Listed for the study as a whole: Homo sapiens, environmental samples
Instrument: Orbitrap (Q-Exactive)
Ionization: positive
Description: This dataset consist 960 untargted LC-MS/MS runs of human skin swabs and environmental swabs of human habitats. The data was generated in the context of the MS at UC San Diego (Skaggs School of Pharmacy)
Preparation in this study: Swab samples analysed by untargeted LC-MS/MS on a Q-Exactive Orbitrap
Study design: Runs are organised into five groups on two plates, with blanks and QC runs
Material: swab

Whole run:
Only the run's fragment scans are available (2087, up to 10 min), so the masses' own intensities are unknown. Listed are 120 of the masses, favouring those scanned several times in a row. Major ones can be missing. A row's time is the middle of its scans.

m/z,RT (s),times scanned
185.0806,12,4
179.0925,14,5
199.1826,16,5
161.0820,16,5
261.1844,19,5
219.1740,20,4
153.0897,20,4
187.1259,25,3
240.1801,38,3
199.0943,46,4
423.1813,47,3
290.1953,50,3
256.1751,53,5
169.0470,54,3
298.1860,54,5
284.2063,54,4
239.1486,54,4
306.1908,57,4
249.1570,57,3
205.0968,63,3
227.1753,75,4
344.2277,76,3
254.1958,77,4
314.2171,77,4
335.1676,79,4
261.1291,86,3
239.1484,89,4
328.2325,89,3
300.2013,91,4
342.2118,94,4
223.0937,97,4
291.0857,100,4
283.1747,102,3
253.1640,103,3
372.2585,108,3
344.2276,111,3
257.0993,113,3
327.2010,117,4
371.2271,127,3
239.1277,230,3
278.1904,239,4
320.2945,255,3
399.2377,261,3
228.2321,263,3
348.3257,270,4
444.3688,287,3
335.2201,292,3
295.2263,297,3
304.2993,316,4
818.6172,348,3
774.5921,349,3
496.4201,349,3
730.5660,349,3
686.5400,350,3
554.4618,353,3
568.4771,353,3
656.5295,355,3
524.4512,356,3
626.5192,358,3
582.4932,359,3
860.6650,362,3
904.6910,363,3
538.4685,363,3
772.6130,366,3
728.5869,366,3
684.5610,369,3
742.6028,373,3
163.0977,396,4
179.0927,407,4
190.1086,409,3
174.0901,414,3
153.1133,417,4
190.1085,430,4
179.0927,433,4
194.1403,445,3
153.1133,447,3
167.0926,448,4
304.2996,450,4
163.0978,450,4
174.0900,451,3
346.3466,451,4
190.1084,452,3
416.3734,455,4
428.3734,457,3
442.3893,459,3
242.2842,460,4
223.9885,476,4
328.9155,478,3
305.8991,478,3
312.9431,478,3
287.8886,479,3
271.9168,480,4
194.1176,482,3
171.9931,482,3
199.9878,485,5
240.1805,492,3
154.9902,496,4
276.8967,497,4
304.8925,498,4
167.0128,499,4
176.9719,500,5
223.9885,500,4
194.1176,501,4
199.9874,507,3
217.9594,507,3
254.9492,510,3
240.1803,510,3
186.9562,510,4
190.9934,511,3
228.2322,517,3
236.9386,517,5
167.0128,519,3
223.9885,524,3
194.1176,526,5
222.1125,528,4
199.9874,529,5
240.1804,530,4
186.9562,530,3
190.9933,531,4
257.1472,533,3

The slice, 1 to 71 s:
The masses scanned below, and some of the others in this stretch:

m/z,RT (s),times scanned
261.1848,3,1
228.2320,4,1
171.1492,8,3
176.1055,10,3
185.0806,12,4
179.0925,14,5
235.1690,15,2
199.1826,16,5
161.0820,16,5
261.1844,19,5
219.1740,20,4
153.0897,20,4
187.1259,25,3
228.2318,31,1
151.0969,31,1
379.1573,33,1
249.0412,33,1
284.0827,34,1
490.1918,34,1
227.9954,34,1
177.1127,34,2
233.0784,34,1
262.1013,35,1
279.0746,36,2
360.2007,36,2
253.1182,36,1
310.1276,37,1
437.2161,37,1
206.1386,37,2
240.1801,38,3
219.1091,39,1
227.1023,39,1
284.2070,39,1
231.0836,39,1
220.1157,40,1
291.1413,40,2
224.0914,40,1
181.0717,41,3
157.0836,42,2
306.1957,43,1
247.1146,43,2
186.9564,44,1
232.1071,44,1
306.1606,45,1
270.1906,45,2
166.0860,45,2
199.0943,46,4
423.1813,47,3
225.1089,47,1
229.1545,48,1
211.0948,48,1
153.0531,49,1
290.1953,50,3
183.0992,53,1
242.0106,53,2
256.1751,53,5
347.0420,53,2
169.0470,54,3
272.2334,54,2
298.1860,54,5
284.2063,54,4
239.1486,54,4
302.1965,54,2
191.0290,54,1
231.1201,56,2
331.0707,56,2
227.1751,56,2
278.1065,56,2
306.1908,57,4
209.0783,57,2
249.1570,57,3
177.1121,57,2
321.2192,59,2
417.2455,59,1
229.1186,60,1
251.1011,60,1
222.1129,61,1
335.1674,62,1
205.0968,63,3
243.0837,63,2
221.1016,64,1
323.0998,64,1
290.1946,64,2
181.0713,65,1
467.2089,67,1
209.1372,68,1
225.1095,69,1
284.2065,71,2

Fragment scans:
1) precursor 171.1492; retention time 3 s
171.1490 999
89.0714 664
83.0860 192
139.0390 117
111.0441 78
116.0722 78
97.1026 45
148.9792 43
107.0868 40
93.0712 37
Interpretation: Ion C9H19N2O+, likely [M+H]+ of C9H18N2O; structure open.
Possible structures for C9H18N2O [M+H]+ (probability): 0.25 3-Cyclohexyl-1,1-dimethylurea, CN(C)C(=O)NC1CCCCC1; 0.05 1-Cyclohexyl-3-ethylurea, CCNC(=O)NC1CCCCC1; 0.70 other
Peak assignments: 171.1490: C9H19N2O+ (precursor); 89.0714: C3H9N2O+ (C6H10 lost); 83.0860: C6H11+ (C3H8N2O lost)

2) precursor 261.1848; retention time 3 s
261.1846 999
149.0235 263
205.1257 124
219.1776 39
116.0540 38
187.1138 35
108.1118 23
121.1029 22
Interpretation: Tentative composition C17H25O2+. The call may need more than this one scan.

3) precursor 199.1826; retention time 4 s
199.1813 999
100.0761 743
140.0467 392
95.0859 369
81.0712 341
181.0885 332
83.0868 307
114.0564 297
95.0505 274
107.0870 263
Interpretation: Fragments with one fitting formula: 100.0761 C5H10NO+, 95.0859 C7H11+.

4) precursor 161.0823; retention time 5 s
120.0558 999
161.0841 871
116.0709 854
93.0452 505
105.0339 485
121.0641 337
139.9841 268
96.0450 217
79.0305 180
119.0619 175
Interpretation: Fragments with one fitting formula: 120.0558 C6H6N3+, 96.0450 C5H6NO+, 93.0452 C5H5N2+.

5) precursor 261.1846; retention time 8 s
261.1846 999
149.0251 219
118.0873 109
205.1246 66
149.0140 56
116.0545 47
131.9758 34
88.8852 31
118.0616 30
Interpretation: Tentative composition C17H25O2+. This scan alone may not settle the call.

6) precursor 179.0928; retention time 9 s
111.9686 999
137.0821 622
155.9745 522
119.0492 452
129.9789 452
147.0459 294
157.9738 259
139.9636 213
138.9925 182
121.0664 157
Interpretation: Tentative composition C8H11N4O+. This scan alone may not settle the call. Much of the strong signal is not assigned to this ion.

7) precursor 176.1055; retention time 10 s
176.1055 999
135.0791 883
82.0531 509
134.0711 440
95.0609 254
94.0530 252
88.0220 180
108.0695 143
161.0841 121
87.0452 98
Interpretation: Fragments with one fitting formula: 134.0711 C7H8N3+.

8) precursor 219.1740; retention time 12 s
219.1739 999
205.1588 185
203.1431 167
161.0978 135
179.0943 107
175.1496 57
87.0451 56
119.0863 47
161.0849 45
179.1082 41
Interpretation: Tentative composition C15H23O+.

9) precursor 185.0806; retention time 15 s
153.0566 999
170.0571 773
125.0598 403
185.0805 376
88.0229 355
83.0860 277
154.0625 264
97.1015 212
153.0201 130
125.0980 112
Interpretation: Ion C9H13O4+, likely [M+H]+ of C9H12O4; structure open.

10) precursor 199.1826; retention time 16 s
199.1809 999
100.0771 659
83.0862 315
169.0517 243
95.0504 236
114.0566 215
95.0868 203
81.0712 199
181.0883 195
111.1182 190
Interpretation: Fragments with one fitting formula: 83.0862 C6H11+.

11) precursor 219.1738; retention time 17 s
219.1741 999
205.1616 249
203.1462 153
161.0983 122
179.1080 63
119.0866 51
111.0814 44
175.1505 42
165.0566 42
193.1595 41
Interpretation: Tentative composition C15H23O+.

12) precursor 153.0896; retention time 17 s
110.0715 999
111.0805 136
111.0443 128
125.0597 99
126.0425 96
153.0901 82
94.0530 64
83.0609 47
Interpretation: Ion C9H13O2+, likely [M+H]+ of C9H12O2; structure open.

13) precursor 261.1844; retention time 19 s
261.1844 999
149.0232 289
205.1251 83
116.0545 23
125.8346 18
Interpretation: Tentative composition C17H25O2+. This scan alone may not settle the call.

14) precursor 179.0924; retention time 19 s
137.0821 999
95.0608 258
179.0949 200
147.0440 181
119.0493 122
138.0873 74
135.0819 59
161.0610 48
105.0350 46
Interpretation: Tentative composition C8H11N4O+. This scan alone may not settle the call.
Peak assignments: 179.0949: C8H11N4O+ (precursor); 137.0821: C6H9N4+ (C2H2O lost); 95.0608: C5H7N2+ (C3H4N2O lost)

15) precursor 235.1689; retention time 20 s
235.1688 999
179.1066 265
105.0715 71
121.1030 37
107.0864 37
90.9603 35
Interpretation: Ion C15H23O2+, likely [M+H]+ of C15H22O2; structure open.
Possible structures for C15H22O2 [M+H]+ (probability): 0.14 1-(4-butoxyphenyl)pentan-1-one, CCCCOc1ccc(C(=O)CCCC)cc1; 0.06 4-methoxy-2,3,5-trimethyl-6-(3-methylbut-3-enyl)phenol, C=C(C)CCc1c(C)c(OC)c(C)c(C)c1O; 0.04 butyl 4-tert-butylbenzoate, CCCCOC(=O)c1ccc(C(C)(C)C)cc1; 0.76 other
Peak assignments: 235.1688: C15H23O2+ (precursor); 179.1066: C11H15O2+ (C4H8 lost); 107.0864: C8H11+ (C7H12O2 lost)

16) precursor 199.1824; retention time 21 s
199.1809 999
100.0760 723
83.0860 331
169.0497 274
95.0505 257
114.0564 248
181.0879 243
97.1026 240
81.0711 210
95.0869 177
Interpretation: Fragments with one fitting formula: 100.0760 C5H10NO+, 83.0860 C6H11+.

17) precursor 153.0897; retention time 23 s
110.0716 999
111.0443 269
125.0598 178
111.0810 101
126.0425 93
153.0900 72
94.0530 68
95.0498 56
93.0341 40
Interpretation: Ion C9H13O2+, likely [M+H]+ of C9H12O2; structure open.

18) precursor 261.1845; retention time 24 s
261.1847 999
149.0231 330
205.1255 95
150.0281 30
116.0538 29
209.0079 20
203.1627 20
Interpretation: Tentative composition C17H25O2+. This scan alone may not settle the call.

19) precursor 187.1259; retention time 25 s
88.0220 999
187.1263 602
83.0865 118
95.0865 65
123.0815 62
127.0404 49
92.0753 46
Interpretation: Tentatively 3-cyclohexyl-1,1-dimethylthiourea, CN(C)C(=S)NC1CCCCC1 (C9H18N2S, [M+H]+).
Possible structures for C9H18N2S [M+H]+ (probability): 0.64 3-cyclohexyl-1,1-dimethylthiourea, CN(C)C(=S)NC1CCCCC1; 0.36 other
Peak assignments: 187.1263: C9H19N2S+ (precursor); 95.0865: C7H11+ (C2H8N2S lost); 88.0220: C3H6NS+ (C6H13N lost); 83.0865: C6H11+ (C3H8N2S lost)

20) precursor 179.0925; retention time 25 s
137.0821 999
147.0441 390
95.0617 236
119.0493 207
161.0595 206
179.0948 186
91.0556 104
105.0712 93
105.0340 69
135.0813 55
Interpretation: Tentative composition C8H11N4O+. This scan alone may not settle the call.
Peak assignments: 179.0948: C8H11N4O+ (precursor); 161.0595: C8H7N3O+•; 137.0821: C6H9N4+ (C2H2O lost)

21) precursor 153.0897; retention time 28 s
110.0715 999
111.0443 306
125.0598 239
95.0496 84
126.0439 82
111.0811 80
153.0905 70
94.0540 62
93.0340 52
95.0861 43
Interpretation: Ion C9H13O2+, likely [M+H]+ of C9H12O2; structure open.

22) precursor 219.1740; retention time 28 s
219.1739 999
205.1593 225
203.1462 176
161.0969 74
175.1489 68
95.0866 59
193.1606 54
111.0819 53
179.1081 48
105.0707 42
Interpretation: Tentative composition C15H23O+.

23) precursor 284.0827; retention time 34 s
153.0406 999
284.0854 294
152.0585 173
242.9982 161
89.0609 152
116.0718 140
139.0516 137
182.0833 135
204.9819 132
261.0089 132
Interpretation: No annotation.

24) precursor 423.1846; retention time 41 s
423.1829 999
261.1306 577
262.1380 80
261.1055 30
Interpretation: Ranked ion formulas (unconfirmed): C23H27N4O2S+ 0.22.

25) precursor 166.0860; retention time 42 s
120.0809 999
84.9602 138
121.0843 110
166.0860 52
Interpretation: Composition C9H12NO2+; not identified further.
Peak assignments: 166.0860: C9H12NO2+ (precursor); 120.0809: C8H10N+ (CH2O2 lost)

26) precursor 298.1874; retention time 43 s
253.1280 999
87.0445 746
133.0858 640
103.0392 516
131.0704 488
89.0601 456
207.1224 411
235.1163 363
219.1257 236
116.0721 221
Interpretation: Ion C12H28NO7+, likely [M+NH4]+ of C12H24O7; structure open. Likely class: Carboxylic acids and derivatives.
Possible structures for C12H24O7 [M+NH4]+ (probability): 0.48 CCOC(=O)COCCOCCOCCOCCO; 0.52 other
Peak assignments: 253.1280: C10H21O7+ (C2H7N lost); 207.1224: C9H19O5+ (C3H9NO2 lost); 131.0704: C6H11O3+; 103.0392: C4H7O3+; 89.0601: C4H9O2+; 87.0445: C4H7O2+

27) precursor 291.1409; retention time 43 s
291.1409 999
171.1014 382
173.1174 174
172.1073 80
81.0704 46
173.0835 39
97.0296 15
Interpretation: Ion C11H24NaO7+, likely [M+Na]+ of C11H24O7; structure open. Another ion of the same compound would help confirm this.
Peak assignments: 291.1409: C11H24NaO7+ (precursor); 173.1174: C9H17O3+; 171.1014: C9H15O3+; 97.0296: C5H5O2+; 81.0704: C6H9+

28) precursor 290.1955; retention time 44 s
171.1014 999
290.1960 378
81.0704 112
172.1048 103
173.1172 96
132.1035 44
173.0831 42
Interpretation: Tentative composition C14H28NO5+. The call may need more than this one scan.
Possible structures for C14H24O5 [M+NH4]+ (probability): 0.31 dibutyl oxolane-2,5-dicarboxylate, CCCCOC(=O)C1CCC(C(=O)OCCCC)O1; 0.06 bis(2-methylpropyl) oxolane-2,5-dicarboxylate, CC(C)COC(=O)C1CCC(C(=O)OCC(C)C)O1; 0.03 dibutyl oxolane-2,3-dicarboxylate, CCCCOC(=O)C1CCOC1C(=O)OCCCC; 0.60 other
Peak assignments: 290.1960: C14H28NO5+ (precursor); 173.1172: C9H17O3+ (C5H11NO2 lost); 171.1014: C9H15O3+ (C5H13NO2 lost); 81.0704: C6H9+

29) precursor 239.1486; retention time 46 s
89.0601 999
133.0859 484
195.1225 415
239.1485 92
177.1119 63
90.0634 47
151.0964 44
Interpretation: Composition C10H23O6+; not identified further. Likely class: Organooxygen compounds. May be an in-source fragment.
Peak assignments: 239.1485: C10H23O6+ (precursor); 195.1225: C8H19O5+ (C2H4O lost); 151.0964: C6H15O4+ (C4H8O2 lost); 89.0601: C4H9O2+ (C6H14O4 lost)

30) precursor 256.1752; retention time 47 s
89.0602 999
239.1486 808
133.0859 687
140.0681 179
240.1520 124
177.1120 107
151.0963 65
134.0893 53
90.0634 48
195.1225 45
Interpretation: pentaethylene glycol, OCCOCCOCCOCCOCCO; C10H22O6, [M+NH4]+. No standard was run. Likely class: Organooxygen compounds.
Possible structures for C10H22O6 [M+NH4]+ (probability): 0.90 pentaethylene glycol, OCCOCCOCCOCCOCCO; 0.10 other
Peak assignments: 239.1486: C10H23O6+ (NH3 lost); 195.1225: C8H19O5+ (*OCCOCCOCCOCCO); 151.0963: C6H15O4+ (*OCCOCCOCCO); 89.0602: C4H9O2+ (*CCOCCO)

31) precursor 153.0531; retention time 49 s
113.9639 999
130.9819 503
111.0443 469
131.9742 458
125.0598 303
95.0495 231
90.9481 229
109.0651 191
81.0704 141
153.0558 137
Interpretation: Composition C8H9O3+; not identified further. Much of the strong signal is not assigned to this ion.

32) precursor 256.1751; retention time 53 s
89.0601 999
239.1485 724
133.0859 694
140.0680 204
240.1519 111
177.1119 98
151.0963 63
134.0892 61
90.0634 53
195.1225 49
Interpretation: pentaethylene glycol, OCCOCCOCCOCCOCCO; C10H22O6, [M+NH4]+. No standard was run. Likely class: Organooxygen compounds.
Possible structures for C10H22O6 [M+NH4]+ (probability): 0.90 pentaethylene glycol, OCCOCCOCCOCCOCCO; 0.10 other
Peak assignments: 239.1485: C10H23O6+ (NH3 lost); 195.1225: C8H19O5+ (*OCCOCCOCCOCCO); 151.0963: C6H15O4+ (*OCCOCCOCCO); 89.0601: C4H9O2+ (*CCOCCO)

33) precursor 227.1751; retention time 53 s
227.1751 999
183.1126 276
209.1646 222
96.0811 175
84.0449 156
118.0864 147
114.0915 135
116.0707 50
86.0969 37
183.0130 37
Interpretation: Composition C12H23N2O2+; not identified further.
Peak assignments: 227.1751: C12H23N2O2+ (precursor); 209.1646: C12H21N2O+ (H2O lost); 183.1126: C9H15N2O2+ (C3H8 lost); 118.0864: C5H12NO2+ (C7H11N lost); 116.0707: C5H10NO2+ (C7H13N lost); 114.0915: C6H12NO+ (C6H11NO lost); 96.0811: C6H10N+ (C6H13NO2 lost); 86.0969: C5H12N+ (C7H11NO2 lost); 84.0449: C4H6NO+ (C8H17NO lost)

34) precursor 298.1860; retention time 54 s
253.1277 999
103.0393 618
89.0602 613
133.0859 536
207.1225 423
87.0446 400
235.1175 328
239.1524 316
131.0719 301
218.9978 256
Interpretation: Ion C12H28NO7+, likely [M+NH4]+ of C12H24O7; structure open. Likely class: Carboxylic acids and derivatives.
Possible structures for C12H24O7 [M+NH4]+ (probability): 0.48 CCOC(=O)COCCOCCOCCOCCO; 0.52 other
Peak assignments: 253.1277: C10H21O7+ (C2H7N lost); 235.1175: C10H19O6+; 207.1225: C9H19O5+ (C3H9NO2 lost); 103.0393: C4H7O3+; 89.0602: C4H9O2+; 87.0446: C4H7O2+

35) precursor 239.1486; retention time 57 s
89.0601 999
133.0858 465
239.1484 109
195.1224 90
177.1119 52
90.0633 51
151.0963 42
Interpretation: Elutes with scan 30, and together they fit one molecule, C10H22O6, as [M+NH4]+ there and [M+H]+ here. So this ion is probably C10H23O6+.
Peak assignments: 239.1484: C10H23O6+ (precursor); 195.1224: C8H19O5+ (C2H4O lost); 151.0963: C6H15O4+ (C4H8O2 lost); 89.0601: C4H9O2+ (C6H14O4 lost)

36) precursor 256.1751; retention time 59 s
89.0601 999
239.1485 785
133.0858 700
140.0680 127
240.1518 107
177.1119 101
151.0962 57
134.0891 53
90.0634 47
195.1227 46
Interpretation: pentaethylene glycol, OCCOCCOCCOCCOCCO; C10H22O6, [M+NH4]+. No standard was run. Likely class: Organooxygen compounds.
Possible structures for C10H22O6 [M+NH4]+ (probability): 0.91 pentaethylene glycol, OCCOCCOCCOCCOCCO; 0.09 other
Peak assignments: 239.1485: C10H23O6+ (NH3 lost); 195.1227: C8H19O5+ (*OCCOCCOCCOCCO); 151.0962: C6H15O4+ (*OCCOCCOCCO); 89.0601: C4H9O2+ (*CCOCCO)

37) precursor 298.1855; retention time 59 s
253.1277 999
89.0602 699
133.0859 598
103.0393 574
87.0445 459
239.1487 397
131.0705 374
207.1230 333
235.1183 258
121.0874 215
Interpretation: Ion C12H28NO7+, likely [M+NH4]+ of C12H24O7; structure open. Likely class: Carboxylic acids and derivatives.
Possible structures for C12H24O7 [M+NH4]+ (probability): 0.48 CCOC(=O)COCCOCCOCCOCCO; 0.52 other
Peak assignments: 253.1277: C10H21O7+ (C2H7N lost); 239.1487: C10H23O6+ (C2H5NO lost); 235.1183: C10H19O6+; 207.1230: C9H19O5+ (C3H9NO2 lost); 131.0705: C6H11O3+; 103.0393: C4H7O3+; 89.0602: C4H9O2+; 87.0445: C4H7O2+

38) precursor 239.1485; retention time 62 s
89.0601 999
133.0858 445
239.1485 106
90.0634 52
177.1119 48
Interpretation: This mass peaks at the same time as that of scan 30, and together they fit one molecule, C10H22O6, as [M+NH4]+ there and [M+H]+ here. That would make the ion C10H23O6+.
Peak assignments: 239.1485: C10H23O6+ (precursor); 89.0601: C4H9O2+ (C6H14O4 lost)

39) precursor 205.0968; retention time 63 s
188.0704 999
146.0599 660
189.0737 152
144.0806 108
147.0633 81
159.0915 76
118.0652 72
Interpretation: Putatively Tryptophan (C11H12N2O2, [M+H]+): NC(Cc1c[nH]c2ccccc12)C(=O)O Alternative with the same formula: O=C(O)CNCc1c[nH]c2ccccc12. (Organoheterocyclic compounds > Indoles and derivatives).
Peak assignments: 188.0704: C11H10NO2+ (NH3 lost); 159.0915: C10H11N2+ (CH2O2 lost); 146.0599: C9H8NO+ (C2H5NO lost); 144.0806: C10H10N+ (CH3NO2 lost); 118.0652: C8H8N+ (C3H5NO2 lost)

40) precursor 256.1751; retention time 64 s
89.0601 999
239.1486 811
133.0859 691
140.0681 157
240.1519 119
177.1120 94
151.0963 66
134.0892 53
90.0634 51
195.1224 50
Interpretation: pentaethylene glycol, OCCOCCOCCOCCOCCO; C10H22O6, [M+NH4]+. No standard was run. Likely class: Organooxygen compounds.
Possible structures for C10H22O6 [M+NH4]+ (probability): 0.90 pentaethylene glycol, OCCOCCOCCOCCOCCO; 0.10 other
Peak assignments: 239.1486: C10H23O6+ (NH3 lost); 195.1224: C8H19O5+ (*OCCOCCOCCOCCO); 151.0963: C6H15O4+ (*OCCOCCOCCO); 89.0601: C4H9O2+ (*CCOCCO)

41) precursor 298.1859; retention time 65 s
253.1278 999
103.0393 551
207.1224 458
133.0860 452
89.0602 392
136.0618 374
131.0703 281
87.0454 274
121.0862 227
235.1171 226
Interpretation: Ion C12H28NO7+, likely [M+NH4]+ of C12H24O7; structure open. Likely class: Carboxylic acids and derivatives.
Possible structures for C12H24O7 [M+NH4]+ (probability): 0.48 CCOC(=O)COCCOCCOCCOCCO; 0.52 other
Peak assignments: 253.1278: C10H21O7+ (C2H7N lost); 235.1171: C10H19O6+; 207.1224: C9H19O5+ (C3H9NO2 lost); 131.0703: C6H11O3+; 121.0862: C5H13O3+ (C7H15NO4 lost); 103.0393: C4H7O3+; 89.0602: C4H9O2+

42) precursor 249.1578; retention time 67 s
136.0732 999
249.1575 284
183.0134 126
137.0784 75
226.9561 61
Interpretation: Composition C12H22N2NaO2+; not identified further.
Peak assignments: 249.1575: C12H22N2NaO2+ (precursor); 136.0732: C6H11NNaO+ (C6H11NO lost)

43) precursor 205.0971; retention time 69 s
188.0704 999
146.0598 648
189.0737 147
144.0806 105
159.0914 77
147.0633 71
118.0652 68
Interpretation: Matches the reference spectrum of Tryptophan. Formula C11H12N2O2, ion [M+H]+, structure NC(Cc1c[nH]c2ccccc12)C(=O)O. Alternative with the same formula: O=C(O)CNCc1c[nH]c2ccccc12. Class: Organoheterocyclic compounds / Indoles and derivatives.
Peak assignments: 188.0704: C11H10NO2+ (NH3 lost); 159.0914: C10H11N2+ (CH2O2 lost); 146.0598: C9H8NO+ (C2H5NO lost); 144.0806: C10H10N+ (CH3NO2 lost); 118.0652: C8H8N+ (C3H5NO2 lost)

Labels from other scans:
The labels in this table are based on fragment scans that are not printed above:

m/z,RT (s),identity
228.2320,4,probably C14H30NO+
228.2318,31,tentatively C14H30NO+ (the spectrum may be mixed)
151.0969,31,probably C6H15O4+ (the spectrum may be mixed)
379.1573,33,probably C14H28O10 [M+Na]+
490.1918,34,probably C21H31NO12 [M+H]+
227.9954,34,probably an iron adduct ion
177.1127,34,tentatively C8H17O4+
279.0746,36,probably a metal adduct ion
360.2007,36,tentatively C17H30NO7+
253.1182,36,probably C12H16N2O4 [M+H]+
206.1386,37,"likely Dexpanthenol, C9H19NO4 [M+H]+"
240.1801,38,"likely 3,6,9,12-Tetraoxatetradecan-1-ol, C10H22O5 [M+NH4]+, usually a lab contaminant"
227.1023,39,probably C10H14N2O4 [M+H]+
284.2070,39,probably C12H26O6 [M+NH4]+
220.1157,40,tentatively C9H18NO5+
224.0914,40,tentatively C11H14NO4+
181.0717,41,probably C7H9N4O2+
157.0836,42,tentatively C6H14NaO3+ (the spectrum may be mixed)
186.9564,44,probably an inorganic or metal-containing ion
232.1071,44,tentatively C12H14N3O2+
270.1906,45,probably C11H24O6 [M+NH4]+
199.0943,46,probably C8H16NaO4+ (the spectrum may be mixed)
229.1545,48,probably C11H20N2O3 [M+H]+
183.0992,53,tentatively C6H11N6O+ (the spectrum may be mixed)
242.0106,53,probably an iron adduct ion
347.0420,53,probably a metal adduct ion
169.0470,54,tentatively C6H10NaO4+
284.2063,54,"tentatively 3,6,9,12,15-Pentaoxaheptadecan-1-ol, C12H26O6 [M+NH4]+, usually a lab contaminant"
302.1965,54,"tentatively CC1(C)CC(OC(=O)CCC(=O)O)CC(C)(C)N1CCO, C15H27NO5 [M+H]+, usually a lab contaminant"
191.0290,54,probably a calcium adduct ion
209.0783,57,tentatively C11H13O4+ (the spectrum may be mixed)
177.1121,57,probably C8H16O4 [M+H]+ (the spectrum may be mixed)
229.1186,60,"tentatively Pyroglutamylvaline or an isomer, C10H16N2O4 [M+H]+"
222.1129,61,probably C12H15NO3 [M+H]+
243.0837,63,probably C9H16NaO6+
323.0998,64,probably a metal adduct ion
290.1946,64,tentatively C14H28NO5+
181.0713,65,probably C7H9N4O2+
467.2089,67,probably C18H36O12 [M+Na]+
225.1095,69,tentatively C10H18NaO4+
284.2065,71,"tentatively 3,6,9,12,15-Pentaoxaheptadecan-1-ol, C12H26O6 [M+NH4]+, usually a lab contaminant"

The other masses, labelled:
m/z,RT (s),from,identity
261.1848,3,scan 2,tentatively C17H25O2+
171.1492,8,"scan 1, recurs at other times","probably C9H18N2O [M+H]+ (perhaps background, or a peak's tail)"
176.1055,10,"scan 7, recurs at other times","no label (perhaps background, or a peak's tail)"
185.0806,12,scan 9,probably C9H12O4 [M+H]+
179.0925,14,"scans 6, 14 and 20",tentatively C8H11N4O+ (the spectrum may be mixed)
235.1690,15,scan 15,probably C15H22O2 [M+H]+
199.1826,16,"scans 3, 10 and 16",no label
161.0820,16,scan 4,no label
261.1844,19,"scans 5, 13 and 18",tentatively C17H25O2+
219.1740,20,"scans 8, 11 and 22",tentatively C15H23O+
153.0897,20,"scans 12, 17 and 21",probably C9H12O2 [M+H]+
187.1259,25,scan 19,"tentatively 3-cyclohexyl-1,1-dimethylthiourea, C9H18N2S [M+H]+"
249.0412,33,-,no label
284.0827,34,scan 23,no label
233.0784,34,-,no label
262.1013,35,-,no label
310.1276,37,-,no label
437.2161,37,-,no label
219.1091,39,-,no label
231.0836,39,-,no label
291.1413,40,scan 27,probably C11H24O7 [M+Na]+
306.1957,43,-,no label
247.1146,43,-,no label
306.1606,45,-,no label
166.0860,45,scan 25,C9H12NO2+
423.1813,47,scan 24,no label
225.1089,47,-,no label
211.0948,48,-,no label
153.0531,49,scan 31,probably C8H9O3+ (the spectrum may be mixed)
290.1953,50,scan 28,tentatively C14H28NO5+
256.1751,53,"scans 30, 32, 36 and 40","pentaethylene glycol, C10H22O6 [M+NH4]+, usually a lab contaminant"
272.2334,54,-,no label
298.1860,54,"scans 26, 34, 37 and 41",probably C12H24O7 [M+NH4]+
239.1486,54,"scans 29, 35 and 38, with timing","probably [M+H]+ of the molecule that gives 256.1751 (pentaethylene glycol), usually a lab contaminant"
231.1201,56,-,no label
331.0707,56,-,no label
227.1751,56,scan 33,C12H23N2O2+
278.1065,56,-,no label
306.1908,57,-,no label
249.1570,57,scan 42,C12H22N2NaO2+
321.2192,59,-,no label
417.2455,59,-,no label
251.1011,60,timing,probably [M+Na]+ of the molecule that gives 229.1186 (tentatively Pyroglutamylvaline or an isomer)
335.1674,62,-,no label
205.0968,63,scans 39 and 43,"putatively Tryptophan or an isomer, C11H12N2O2 [M+H]+"
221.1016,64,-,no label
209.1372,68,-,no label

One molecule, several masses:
- At 53 s, 2 masses probably come from one molecule, pentaethylene glycol (C10H22O6), usually a lab contaminant: 256.1751 [M+NH4]+ and 239.1486 [M+H]+.
- At 60 s, 2 masses probably come from one molecule, tentatively Pyroglutamylvaline or an isomer (C10H16N2O4): 229.1186 [M+H]+ and 251.1011 [M+Na]+.